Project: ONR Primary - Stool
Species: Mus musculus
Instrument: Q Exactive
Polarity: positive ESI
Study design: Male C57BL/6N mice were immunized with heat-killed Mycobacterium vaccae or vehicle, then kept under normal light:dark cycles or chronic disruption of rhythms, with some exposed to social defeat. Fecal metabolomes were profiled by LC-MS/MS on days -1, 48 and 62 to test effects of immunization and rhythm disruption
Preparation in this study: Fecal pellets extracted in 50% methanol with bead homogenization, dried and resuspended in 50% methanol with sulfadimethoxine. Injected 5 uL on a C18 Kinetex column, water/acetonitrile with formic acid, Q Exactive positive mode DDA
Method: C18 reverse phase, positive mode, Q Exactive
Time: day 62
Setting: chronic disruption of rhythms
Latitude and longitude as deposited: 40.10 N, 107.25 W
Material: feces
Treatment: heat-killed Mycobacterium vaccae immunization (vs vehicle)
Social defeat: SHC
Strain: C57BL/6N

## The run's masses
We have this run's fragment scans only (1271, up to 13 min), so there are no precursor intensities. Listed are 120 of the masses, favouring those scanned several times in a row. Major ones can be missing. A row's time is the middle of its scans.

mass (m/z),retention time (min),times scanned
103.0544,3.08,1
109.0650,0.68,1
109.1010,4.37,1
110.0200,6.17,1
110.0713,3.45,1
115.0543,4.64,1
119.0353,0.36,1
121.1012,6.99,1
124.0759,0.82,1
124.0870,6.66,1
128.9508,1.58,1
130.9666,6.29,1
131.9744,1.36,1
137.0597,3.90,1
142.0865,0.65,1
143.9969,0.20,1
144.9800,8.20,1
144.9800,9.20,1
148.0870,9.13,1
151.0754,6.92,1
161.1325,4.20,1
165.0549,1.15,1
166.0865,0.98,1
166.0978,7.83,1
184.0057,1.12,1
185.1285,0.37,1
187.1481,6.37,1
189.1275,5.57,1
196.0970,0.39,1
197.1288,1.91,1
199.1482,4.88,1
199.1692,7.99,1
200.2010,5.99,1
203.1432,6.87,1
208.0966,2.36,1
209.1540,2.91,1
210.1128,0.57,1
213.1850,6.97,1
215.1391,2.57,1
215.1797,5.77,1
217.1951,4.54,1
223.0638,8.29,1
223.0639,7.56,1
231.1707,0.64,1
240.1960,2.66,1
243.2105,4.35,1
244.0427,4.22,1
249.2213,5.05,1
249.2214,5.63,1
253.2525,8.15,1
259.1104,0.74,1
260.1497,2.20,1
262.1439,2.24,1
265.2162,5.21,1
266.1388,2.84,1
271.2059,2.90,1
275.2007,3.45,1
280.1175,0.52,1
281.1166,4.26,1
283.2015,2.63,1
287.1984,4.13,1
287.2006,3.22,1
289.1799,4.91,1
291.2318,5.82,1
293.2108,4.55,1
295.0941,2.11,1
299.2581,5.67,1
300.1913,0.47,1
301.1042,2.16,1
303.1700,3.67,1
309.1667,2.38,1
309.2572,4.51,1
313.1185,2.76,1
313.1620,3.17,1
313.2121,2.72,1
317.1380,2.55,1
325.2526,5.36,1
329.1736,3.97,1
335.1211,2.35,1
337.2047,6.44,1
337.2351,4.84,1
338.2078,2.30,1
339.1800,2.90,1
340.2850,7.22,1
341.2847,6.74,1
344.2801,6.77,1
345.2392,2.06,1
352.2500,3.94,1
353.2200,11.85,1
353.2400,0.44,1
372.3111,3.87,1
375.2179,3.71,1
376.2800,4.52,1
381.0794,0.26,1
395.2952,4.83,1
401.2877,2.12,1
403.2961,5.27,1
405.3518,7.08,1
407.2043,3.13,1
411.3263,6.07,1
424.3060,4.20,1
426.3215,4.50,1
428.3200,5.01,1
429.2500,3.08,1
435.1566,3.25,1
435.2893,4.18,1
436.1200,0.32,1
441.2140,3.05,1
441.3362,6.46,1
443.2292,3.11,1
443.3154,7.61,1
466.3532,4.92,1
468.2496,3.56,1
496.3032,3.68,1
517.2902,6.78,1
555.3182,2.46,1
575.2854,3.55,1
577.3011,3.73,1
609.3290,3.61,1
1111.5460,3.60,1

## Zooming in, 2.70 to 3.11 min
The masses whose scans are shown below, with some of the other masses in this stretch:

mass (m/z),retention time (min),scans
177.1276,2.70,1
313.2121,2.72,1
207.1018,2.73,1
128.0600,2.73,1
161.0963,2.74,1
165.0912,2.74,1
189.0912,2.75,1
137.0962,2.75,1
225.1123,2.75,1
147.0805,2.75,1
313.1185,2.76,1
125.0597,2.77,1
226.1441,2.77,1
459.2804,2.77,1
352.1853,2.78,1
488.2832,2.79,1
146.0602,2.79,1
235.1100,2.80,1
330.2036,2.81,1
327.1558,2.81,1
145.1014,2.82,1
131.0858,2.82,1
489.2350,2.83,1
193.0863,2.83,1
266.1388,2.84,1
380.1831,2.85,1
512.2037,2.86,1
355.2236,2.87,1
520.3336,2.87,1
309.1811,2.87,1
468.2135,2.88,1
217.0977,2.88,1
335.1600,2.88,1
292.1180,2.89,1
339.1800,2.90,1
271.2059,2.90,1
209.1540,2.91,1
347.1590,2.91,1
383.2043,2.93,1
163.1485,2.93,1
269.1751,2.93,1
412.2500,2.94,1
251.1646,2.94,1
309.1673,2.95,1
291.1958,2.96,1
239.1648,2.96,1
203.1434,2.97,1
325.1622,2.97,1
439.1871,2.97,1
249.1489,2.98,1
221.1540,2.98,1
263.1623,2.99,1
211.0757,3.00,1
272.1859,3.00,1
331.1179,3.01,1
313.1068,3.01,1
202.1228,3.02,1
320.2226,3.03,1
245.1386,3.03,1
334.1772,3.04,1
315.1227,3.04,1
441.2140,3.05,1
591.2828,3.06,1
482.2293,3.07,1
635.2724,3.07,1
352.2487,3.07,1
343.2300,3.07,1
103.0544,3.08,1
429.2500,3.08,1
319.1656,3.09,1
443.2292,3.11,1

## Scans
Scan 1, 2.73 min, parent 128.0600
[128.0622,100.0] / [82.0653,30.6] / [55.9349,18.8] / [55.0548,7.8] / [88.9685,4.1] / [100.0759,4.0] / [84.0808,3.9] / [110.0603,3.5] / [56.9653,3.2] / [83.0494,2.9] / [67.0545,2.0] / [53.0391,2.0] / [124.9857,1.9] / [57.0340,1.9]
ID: By mass alone: 83.0494 C5H7O+, 82.0653 C5H8N+, 67.0545 C5H7+, 57.0340 C3H5O+, 55.0548 C4H7+, 53.0391 C4H5+.

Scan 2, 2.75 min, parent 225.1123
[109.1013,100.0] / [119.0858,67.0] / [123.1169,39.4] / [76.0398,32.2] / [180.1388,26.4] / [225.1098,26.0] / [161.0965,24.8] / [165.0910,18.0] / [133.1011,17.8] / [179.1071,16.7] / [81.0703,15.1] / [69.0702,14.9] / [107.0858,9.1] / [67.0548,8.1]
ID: C12H17O4+; most likely C12H16O4 as [M+H]+. No structure assigned.
Chance of each structure for C12H16O4 [M+H]+:
- CC12CCC(C(=C(O)C(=O)O)C1=O)C2(C)C: 23%
- CC1(C)C2CCC1(C)C1(O)C(=O)OC(=O)C21: 5%
- not listed: 72%
Peak formulas, by exact mass:
- m/z 67.0548 C5H7+
- m/z 69.0702 C5H9+
- m/z 81.0703 C6H9+
- m/z 107.0858 C8H11+
- m/z 109.1013 C8H13+
- m/z 119.0858 C9H11+
- m/z 123.1169 C9H15+
- m/z 133.1011 C10H13+ (C2H4O4 lost)
- m/z 161.0965 C11H13O+ (CH2O2 + H2O lost)
- m/z 165.0910 C10H13O2+ (C2H4O2 lost)
- m/z 179.1071 C11H15O2+ (CH2O2 lost)

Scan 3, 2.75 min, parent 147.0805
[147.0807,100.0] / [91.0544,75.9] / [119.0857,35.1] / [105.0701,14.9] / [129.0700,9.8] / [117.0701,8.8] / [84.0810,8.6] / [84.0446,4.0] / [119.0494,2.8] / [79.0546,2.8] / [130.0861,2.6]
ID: Mass differences fit H2O to 129.0700, CO to 119.0857, CH2O to 117.0701, C2H2O to 105.0701. By mass alone: 129.0700 C10H9+, 119.0857 C9H11+, 117.0701 C9H9+, 105.0701 C8H9+, 91.0544 C7H7+, 84.0810 C5H10N+. Possible markers: 91.0544 (benzyl or tropylium).

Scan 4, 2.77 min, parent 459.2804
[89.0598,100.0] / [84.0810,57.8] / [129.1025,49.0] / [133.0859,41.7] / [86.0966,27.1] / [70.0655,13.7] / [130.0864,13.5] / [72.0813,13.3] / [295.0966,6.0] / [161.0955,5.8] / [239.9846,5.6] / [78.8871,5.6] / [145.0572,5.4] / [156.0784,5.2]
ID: By mass alone: 133.0859 C6H13O3+, 130.0864 C6H12NO2+, 129.1025 C6H13N2O+, 89.0598 C4H9O2+, 86.0966 C5H12N+, 84.0810 C5H10N+, 72.0813 C4H10N+, 70.0655 C4H8N+. Possible markers: 133.0859 (polyethylene glycol unit), 89.0598 (polyethylene glycol unit), 86.0966 (leucine or isoleucine immonium).

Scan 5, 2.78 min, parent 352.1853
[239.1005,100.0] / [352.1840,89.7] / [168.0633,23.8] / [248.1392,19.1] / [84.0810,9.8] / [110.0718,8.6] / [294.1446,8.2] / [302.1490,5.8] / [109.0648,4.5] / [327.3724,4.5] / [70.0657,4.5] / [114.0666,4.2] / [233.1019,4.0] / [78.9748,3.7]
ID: Ion formula probably C15H27N3NaO5+.
Peak formulas, by exact mass:
- m/z 70.0657 C4H8N+
- m/z 84.0810 C5H10N+
- m/z 109.0648 C7H9O+
- m/z 110.0718 C5H8N3+
- m/z 114.0666 C4H8N3O+
- m/z 168.0633 C6H11NNaO3+
- m/z 239.1005 C9H16N2NaO4+
- m/z 248.1392 C13H18N3O2+
- m/z 352.1840 C15H27N3NaO5+ precursor

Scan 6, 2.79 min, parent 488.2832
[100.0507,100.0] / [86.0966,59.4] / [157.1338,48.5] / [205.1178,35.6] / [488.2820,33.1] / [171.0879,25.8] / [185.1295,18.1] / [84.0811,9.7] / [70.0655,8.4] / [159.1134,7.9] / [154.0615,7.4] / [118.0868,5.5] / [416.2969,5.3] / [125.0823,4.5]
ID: By mass alone: 171.0879 C6H11N4O2+, 159.1134 C7H15N2O2+, 157.1338 C8H17N2O+, 154.0615 C6H8N3O2+, 118.0868 C5H12NO2+, 100.0507 C3H6N3O+, 86.0966 C5H12N+, 84.0811 C5H10N+, 70.0655 C4H8N+. Possible markers: 86.0966 (leucine or isoleucine immonium).

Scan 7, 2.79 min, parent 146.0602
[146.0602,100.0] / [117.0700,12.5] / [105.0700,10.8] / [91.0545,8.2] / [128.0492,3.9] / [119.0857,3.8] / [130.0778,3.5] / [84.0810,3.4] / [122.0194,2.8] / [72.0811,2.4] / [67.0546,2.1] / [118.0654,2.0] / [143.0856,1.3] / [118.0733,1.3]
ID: Ion formula C9H8NO+; adduct and structure open.

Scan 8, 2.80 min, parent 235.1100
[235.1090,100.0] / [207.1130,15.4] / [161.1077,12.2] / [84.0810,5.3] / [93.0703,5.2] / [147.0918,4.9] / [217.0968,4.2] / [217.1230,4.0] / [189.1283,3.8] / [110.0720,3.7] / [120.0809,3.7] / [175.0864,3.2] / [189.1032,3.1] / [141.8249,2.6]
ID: By mass alone: 161.1077 C10H13N2+, 93.0703 C7H9+, 84.0810 C5H10N+. Possible markers: 84.0810 (lysine or pipecolate immonium).

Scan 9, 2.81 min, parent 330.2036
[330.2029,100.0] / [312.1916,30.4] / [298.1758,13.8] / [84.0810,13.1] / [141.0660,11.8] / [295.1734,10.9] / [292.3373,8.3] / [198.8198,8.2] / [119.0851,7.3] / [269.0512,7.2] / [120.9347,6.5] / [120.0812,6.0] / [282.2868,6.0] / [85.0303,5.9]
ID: C15H28N3O5+; most likely C15H27N3O5 as [M+H]+. No structure assigned. This scan alone may not settle the call.
Peak formulas, by exact mass:
- m/z 84.0810 C5H10N+
- m/z 119.0851 C9H11+
- m/z 120.0812 C8H10N+
- m/z 141.0660 C6H9N2O2+
- m/z 298.1758 C14H24N3O4+ (CH4O lost)
- m/z 312.1916 C15H26N3O4+ (H2O lost)
- m/z 330.2029 C15H28N3O5+ precursor

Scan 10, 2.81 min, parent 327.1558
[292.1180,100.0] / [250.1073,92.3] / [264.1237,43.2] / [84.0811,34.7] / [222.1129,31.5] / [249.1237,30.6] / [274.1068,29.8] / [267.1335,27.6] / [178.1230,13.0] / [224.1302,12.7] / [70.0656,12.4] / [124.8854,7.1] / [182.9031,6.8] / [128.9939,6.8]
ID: Tentative formulas, best first: C15H23N2O6+, score 0.28. Mass differences fit H2O + NH3 to 292.1180. By mass alone: 84.0811 C5H10N+, 70.0656 C4H8N+. Possible markers: 84.0811 (lysine or pipecolate immonium).

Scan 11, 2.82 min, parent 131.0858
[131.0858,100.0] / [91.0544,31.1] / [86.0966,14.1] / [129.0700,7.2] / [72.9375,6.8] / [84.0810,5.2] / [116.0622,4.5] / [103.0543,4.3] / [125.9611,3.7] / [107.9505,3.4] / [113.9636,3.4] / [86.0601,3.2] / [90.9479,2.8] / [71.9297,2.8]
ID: Mass differences fit C2H4 to 103.0543. By mass alone: 129.0700 C10H9+, 103.0543 C8H7+, 91.0544 C7H7+. Possible markers: 91.0544 (benzyl or tropylium).

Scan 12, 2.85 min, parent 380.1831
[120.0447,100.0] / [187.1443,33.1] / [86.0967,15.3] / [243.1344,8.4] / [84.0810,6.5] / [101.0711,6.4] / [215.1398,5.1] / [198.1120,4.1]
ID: Ion formula probably C18H26N3O6+.
Peak formulas, by exact mass:
- m/z 84.0810 C5H10N+
- m/z 86.0967 C5H12N+
- m/z 101.0711 C4H9N2O+
- m/z 120.0447 C7H6NO+
- m/z 187.1443 C9H19N2O2+
- m/z 198.1120 C10H16NO3+
- m/z 215.1398 C10H19N2O3+
- m/z 243.1344 C11H19N2O4+

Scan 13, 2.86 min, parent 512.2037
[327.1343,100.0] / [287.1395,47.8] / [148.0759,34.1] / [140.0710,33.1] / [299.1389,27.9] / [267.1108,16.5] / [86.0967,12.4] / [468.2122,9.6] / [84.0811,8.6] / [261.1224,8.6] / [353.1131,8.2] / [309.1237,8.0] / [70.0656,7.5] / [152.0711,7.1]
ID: Ion formula probably C26H30N3O8+.
Peak formulas, by exact mass:
- m/z 70.0656 C4H8N+
- m/z 84.0811 C5H10N+
- m/z 86.0967 C5H12N+
- m/z 140.0710 C7H10NO2+
- m/z 148.0759 C9H10NO+
- m/z 152.0711 C8H10NO2+
- m/z 267.1108 C13H17NO5+•
- m/z 287.1395 C16H19N2O3+
- m/z 299.1389 C17H19N2O3+
- m/z 309.1237 C18H17N2O3+
- m/z 327.1343 C18H19N2O4+
- m/z 353.1131 C19H17N2O5+
- m/z 468.2122 C25H30N3O6+ (CO2 lost)

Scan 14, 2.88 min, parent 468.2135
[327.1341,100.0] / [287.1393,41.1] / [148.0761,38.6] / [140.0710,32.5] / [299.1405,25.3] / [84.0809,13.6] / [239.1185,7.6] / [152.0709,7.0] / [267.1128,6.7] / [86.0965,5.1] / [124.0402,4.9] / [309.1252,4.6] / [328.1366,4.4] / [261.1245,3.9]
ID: Tentative formulas, best first: C25H30N3O6+, score 0.56. The first would be C25H29N3O6 as [M+H]+. Under C25H30N3O6+: assigned product ions: 327.1341 C18H19N2O4+, 299.1405 C17H19N2O3+, 287.1393 C16H19N2O3+, 267.1128 C16H15N2O2+, 239.1185 C15H15N2O+, 152.0709 C8H10NO2+, 148.0761 C9H10NO+, 140.0710 C7H10NO2+, 124.0402 C6H6NO2+, 86.0965 C5H12N+, 84.0809 C5H10N+.

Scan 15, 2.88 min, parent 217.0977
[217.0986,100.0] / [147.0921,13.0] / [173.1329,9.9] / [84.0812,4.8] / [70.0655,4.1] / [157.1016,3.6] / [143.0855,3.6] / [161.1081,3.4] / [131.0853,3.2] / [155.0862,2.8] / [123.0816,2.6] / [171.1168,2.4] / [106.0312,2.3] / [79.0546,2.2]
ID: Ion formula probably C12H13N2O2+. This scan alone may not settle the call.
Chance of each structure for C12H12N2O2 [M+H]+:
- 4-Formyl-antipyrine, Cc1c(C=O)c(=O)n(-c2ccccc2)n1C: 11%
- not listed: 89%
Peak formulas, by exact mass:
- m/z 70.0655 C4H8N+
- m/z 79.0546 C6H7+
- m/z 123.0816 C8H11O+ (C4H2N2O lost)
- m/z 131.0853 C10H11+ (C2H2N2O2 lost)
- m/z 143.0855 C11H11+ (CH2N2O2 lost)
- m/z 147.0921 C9H11N2+ (C3H2O2 lost)
- m/z 161.1081 C10H13N2+ (C2O2 lost)
- m/z 217.0986 C12H13N2O2+ precursor

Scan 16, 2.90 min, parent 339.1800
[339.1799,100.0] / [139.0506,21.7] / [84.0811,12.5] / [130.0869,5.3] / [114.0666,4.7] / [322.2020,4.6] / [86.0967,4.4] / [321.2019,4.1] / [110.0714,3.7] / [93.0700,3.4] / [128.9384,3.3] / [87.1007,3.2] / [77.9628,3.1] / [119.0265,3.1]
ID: By mass alone: 139.0506 C6H7N2O2+, 130.0869 C6H12NO2+, 114.0666 C4H8N3O+, 110.0714 C5H8N3+, 93.0700 C7H9+, 86.0967 C5H12N+, 84.0811 C5H10N+. Possible markers: 110.0714 (histidine immonium), 86.0967 (leucine or isoleucine immonium), 84.0811 (lysine or pipecolate immonium).

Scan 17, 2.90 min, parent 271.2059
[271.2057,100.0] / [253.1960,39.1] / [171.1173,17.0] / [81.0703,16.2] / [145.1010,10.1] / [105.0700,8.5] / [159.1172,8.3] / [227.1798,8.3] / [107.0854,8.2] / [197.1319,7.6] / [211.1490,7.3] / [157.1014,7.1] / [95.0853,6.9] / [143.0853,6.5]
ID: Mass differences fit H2O to 253.1960. By mass alone: 171.1173 C13H15+, 159.1172 C12H15+, 157.1014 C12H13+, 145.1010 C11H13+, 143.0853 C11H11+, 107.0854 C8H11+, 105.0700 C8H9+, 95.0853 C7H11+, 81.0703 C6H9+.

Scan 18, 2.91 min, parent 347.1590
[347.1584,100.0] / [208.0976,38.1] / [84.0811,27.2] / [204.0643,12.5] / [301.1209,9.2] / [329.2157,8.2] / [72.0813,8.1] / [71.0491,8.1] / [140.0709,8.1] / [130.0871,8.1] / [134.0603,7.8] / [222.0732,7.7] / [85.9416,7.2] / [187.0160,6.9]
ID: By mass alone: 140.0709 C7H10NO2+, 130.0871 C6H12NO2+, 84.0811 C5H10N+, 72.0813 C4H10N+, 71.0491 C4H7O+. Possible markers: 84.0811 (lysine or pipecolate immonium).

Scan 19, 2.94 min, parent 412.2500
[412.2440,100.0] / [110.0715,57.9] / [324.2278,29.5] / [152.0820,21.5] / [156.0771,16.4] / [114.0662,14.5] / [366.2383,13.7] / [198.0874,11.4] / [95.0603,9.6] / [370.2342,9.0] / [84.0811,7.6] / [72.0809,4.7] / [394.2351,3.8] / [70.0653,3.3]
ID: By mass alone: 156.0771 C6H10N3O2+, 152.0820 C7H10N3O+, 114.0662 C4H8N3O+, 110.0715 C5H8N3+, 95.0603 C5H7N2+, 84.0811 C5H10N+, 72.0809 C4H10N+, 70.0653 C4H8N+. Possible markers: 110.0715 (histidine immonium).

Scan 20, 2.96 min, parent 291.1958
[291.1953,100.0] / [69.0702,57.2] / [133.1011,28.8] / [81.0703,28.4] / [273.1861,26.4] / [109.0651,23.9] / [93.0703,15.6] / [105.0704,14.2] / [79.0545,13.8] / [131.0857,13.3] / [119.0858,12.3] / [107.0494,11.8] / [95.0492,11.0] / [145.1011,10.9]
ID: Mass differences fit H2O to 273.1861. By mass alone: 145.1011 C11H13+, 133.1011 C10H13+, 131.0857 C10H11+, 119.0858 C9H11+, 109.0651 C7H9O+, 107.0494 C7H7O+, 105.0704 C8H9+, 95.0492 C6H7O+, 93.0703 C7H9+, 81.0703 C6H9+, 79.0545 C6H7+, 69.0702 C5H9+.

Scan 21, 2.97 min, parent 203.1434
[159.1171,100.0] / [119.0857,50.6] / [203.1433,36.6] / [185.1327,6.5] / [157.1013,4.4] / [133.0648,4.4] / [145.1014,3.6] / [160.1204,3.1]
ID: Ion formula C14H19O+; adduct and structure open.
Peak formulas, by exact mass:
- m/z 119.0857 C9H11+ (C5H8O lost)
- m/z 133.0648 C9H9O+ (C5H10 lost)
- m/z 157.1013 C12H13+ (C2H6O lost)
- m/z 159.1171 C12H15+ (C2H4O lost)
- m/z 185.1327 C14H17+ (H2O lost)
- m/z 203.1433 C14H19O+ precursor

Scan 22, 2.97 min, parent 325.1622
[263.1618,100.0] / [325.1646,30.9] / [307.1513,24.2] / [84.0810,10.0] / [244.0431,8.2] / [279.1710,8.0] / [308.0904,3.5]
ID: Mass differences fit H2O to 307.1513. By mass alone: 84.0810 C5H10N+.

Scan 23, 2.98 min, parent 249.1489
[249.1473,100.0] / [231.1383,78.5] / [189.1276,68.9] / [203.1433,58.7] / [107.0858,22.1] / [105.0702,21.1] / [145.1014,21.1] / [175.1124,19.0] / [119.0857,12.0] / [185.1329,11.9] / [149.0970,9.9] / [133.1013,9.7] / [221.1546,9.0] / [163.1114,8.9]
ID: Mass differences fit H2O to 231.1383, CH2O2 to 203.1433, C2H4O2 to 189.1276, CH2O2 + H2O to 185.1329. By mass alone: 145.1014 C11H13+, 133.1013 C10H13+, 119.0857 C9H11+, 107.0858 C8H11+, 105.0702 C8H9+.

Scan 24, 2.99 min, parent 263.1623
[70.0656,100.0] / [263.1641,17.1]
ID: By mass alone: 70.0656 C4H8N+. Possible markers: 70.0656 (proline immonium).

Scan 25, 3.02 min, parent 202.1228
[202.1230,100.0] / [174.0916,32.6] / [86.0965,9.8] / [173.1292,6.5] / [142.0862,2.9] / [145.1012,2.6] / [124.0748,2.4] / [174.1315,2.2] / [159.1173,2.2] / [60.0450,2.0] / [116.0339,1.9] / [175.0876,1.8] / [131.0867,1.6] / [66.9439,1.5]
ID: Ion formula C13H16NO+; adduct and structure open. This scan alone may not settle the call.
Chance of each structure for C13H15NO [M+H]+:
- 6-ethoxy-2,4-dimethylquinoline, CCOc1ccc2nc(C)cc(C)c2c1: 14%
- 3-ethoxy-1,8-dimethylisoquinoline, CCOc1cc2cccc(C)c2c(C)n1: 5%
- 2-ethoxy-4,8-dimethylquinoline, CCOc1cc(C)c2cccc(C)c2n1: 4%
- not listed: 77%
Peak formulas, by exact mass:
- m/z 60.0450 C2H6NO+
- m/z 86.0965 C5H12N+
- m/z 145.1012 C11H13+ (C2H3NO lost)
- m/z 159.1173 C12H15+ (HNCO lost)
- m/z 174.0916 C11H12NO+ (C2H4 lost)
- m/z 202.1230 C13H16NO+ precursor

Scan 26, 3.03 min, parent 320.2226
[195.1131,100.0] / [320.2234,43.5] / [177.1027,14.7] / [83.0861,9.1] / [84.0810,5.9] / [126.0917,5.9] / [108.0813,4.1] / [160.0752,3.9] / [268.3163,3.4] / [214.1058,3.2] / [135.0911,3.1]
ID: Ion formula probably C19H30NO3+. This scan alone may not settle the call. Much of the strong signal is not assigned to this ion.

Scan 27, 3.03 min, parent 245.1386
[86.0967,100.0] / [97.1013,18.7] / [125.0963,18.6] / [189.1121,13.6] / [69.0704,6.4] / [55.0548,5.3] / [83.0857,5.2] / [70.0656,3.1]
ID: By mass alone: 125.0963 C8H13O+, 97.1013 C7H13+, 86.0967 C5H12N+, 83.0857 C6H11+, 69.0704 C5H9+, 55.0548 C4H7+. Possible markers: 86.0967 (leucine or isoleucine immonium).

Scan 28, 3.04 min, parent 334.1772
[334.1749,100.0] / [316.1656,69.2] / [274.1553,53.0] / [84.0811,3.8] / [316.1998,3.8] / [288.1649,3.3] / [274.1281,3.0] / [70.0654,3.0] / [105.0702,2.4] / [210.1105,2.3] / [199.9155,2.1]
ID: C17H24N3O4+; most likely C17H23N3O4 as [M+H]+. No structure assigned.
Peak formulas, by exact mass:
- m/z 70.0654 C4H8N+
- m/z 84.0811 C5H10N+
- m/z 274.1553 C15H20N3O2+ (C2H4O2 lost)
- m/z 316.1656 C17H22N3O3+ (H2O lost)
- m/z 334.1749 C17H24N3O4+ precursor

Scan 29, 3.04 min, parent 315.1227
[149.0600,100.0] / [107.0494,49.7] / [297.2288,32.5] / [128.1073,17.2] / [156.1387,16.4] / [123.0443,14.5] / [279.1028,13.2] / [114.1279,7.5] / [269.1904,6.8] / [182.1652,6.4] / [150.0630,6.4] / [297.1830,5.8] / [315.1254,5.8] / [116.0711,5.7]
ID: C18H19O5+; most likely C18H18O5 as [M+H]+. No structure assigned.
Peak formulas, by exact mass:
- m/z 107.0494 C7H7O+
- m/z 123.0443 C7H7O2+
- m/z 149.0600 C9H9O2+
- m/z 279.1028 C18H15O3+ (2 H2O lost)
- m/z 315.1254 C18H19O5+ precursor

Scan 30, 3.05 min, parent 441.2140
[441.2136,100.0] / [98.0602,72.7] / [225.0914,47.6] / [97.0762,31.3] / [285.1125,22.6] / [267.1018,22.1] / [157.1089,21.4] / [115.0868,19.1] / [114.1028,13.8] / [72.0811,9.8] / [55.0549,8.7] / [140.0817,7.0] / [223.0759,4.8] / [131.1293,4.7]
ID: C23H29N4O5+; most likely C23H28N4O5 as [M+H]+. No structure assigned.
Chance of each structure for C23H28N4O5 [M+H]+:
- N=C(N)NCCCCNC(=O)C1c2cc(CCC(=O)O)ccc2OC1c1ccc(O)cc1 (in silico): 13%
- N=C(N)NCCCCNC(=O)C1C(c2ccc(O)cc2)C(C(=O)O)C1c1ccc(O)cc1 (in silico): 3%
- not listed: 84%
Peak formulas, by exact mass:
- m/z 55.0549 C4H7+
- m/z 72.0811 C4H10N+
- m/z 97.0762 C5H9N2+
- m/z 98.0602 C5H8NO+
- m/z 114.1028 C5H12N3+
- m/z 115.0868 C5H11N2O+
- m/z 131.1293 C5H15N4+
- m/z 140.0817 C6H10N3O+
- m/z 157.1089 C6H13N4O+
- m/z 223.0759 C15H11O2+
- m/z 225.0914 C15H13O2+
- m/z 267.1018 C17H15O3+
- m/z 285.1125 C17H17O4+
- m/z 441.2136 C23H29N4O5+ precursor

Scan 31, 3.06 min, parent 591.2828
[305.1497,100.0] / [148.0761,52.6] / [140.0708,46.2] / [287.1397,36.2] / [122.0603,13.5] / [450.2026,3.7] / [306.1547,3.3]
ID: Ion formula probably C32H39N4O7+.
Peak formulas, by exact mass:
- m/z 122.0603 C7H8NO+
- m/z 140.0708 C7H10NO2+
- m/z 148.0761 C9H10NO+
- m/z 287.1397 C16H19N2O3+
- m/z 305.1497 C16H21N2O4+

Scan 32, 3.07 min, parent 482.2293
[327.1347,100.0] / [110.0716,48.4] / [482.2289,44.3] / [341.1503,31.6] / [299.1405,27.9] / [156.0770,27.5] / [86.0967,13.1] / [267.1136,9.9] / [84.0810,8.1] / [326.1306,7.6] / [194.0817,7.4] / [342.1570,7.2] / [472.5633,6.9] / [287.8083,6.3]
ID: Tentative formulas, best first: C26H32N3O6+, score 0.49. By mass alone: 156.0770 C6H10N3O2+, 110.0716 C5H8N3+, 86.0967 C5H12N+, 84.0810 C5H10N+. Possible markers: 110.0716 (histidine immonium).

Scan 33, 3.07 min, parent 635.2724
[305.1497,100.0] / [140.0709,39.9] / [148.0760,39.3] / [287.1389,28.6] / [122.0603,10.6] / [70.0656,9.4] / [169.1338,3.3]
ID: By mass alone: 140.0709 C7H10NO2+, 122.0603 C7H8NO+, 70.0656 C4H8N+.

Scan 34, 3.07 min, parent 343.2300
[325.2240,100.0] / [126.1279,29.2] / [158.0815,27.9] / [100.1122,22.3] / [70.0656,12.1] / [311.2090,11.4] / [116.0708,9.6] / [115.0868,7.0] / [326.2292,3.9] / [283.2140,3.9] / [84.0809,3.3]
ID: By mass alone: 126.1279 C8H16N+, 116.0708 C5H10NO2+, 115.0868 C5H11N2O+, 100.1122 C6H14N+, 70.0656 C4H8N+.

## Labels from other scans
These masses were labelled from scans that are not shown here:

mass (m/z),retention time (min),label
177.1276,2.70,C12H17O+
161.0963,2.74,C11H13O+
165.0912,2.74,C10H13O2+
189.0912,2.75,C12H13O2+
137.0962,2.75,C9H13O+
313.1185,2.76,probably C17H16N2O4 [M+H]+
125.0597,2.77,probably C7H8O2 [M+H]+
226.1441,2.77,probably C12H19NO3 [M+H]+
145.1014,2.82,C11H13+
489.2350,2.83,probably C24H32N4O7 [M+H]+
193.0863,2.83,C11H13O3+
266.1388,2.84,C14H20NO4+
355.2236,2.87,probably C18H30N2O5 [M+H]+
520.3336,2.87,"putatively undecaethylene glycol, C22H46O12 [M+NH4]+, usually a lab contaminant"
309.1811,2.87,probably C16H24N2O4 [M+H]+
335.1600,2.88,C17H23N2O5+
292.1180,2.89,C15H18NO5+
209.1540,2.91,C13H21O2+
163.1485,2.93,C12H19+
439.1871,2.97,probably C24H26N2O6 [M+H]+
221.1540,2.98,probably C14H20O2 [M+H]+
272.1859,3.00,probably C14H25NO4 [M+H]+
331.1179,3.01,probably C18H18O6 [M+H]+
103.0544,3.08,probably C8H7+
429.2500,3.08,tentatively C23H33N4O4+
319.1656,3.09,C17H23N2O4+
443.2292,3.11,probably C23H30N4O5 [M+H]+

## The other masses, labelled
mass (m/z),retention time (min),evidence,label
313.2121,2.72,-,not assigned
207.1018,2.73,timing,probably [M+H-H2O]+ of the molecule that gives 225.1123 (C12H16O4)
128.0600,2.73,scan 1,not assigned
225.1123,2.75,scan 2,probably C12H16O4 [M+H]+
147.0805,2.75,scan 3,not assigned
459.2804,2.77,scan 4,not assigned
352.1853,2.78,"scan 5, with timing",probably [M+Na]+ of the molecule that gives 330.2036 (C15H27N3O5)
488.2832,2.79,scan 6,not assigned
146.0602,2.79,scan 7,probably C9H8NO+
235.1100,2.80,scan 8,not assigned
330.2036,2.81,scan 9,probably C15H27N3O5 [M+H]+
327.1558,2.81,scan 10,not assigned
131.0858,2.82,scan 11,not assigned
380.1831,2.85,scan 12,tentatively C18H26N3O6+
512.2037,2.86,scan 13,tentatively C26H30N3O8+
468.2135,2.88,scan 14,not assigned
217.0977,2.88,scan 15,tentatively C12H13N2O2+
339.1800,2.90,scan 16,not assigned
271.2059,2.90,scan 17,not assigned
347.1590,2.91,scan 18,not assigned
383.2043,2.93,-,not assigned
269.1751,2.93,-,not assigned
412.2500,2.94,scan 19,not assigned
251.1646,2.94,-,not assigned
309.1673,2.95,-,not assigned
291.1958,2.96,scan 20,not assigned
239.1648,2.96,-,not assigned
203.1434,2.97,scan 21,C14H19O+
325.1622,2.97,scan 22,not assigned
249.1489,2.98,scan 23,not assigned
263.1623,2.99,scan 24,not assigned
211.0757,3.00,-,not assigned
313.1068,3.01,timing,probably [M+H-H2O]+ of the molecule that gives 331.1179 (C18H18O6)
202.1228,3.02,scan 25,probably C13H16NO+
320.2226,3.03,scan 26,tentatively C19H30NO3+ (the spectrum may be mixed)
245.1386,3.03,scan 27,not assigned
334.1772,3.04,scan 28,probably C17H23N3O4 [M+H]+
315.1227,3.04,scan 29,probably C18H18O5 [M+H]+
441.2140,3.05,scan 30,probably C23H28N4O5 [M+H]+
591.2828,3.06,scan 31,tentatively C32H39N4O7+
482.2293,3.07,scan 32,not assigned
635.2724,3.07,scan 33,not assigned
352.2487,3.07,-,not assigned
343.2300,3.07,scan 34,not assigned

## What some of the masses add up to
- At 2.75 min, 2 masses probably come from one molecule, C12H16O4: 225.1123 [M+H]+ and 207.1018 [M+H-H2O]+.
- At 2.81 min, 2 masses probably come from one molecule, C15H27N3O5: 330.2036 [M+H]+ and 352.1853 [M+Na]+.
- At 3.01 min, 2 masses probably come from one molecule, C18H18O6: 331.1179 [M+H]+ and 313.1068 [M+H-H2O]+.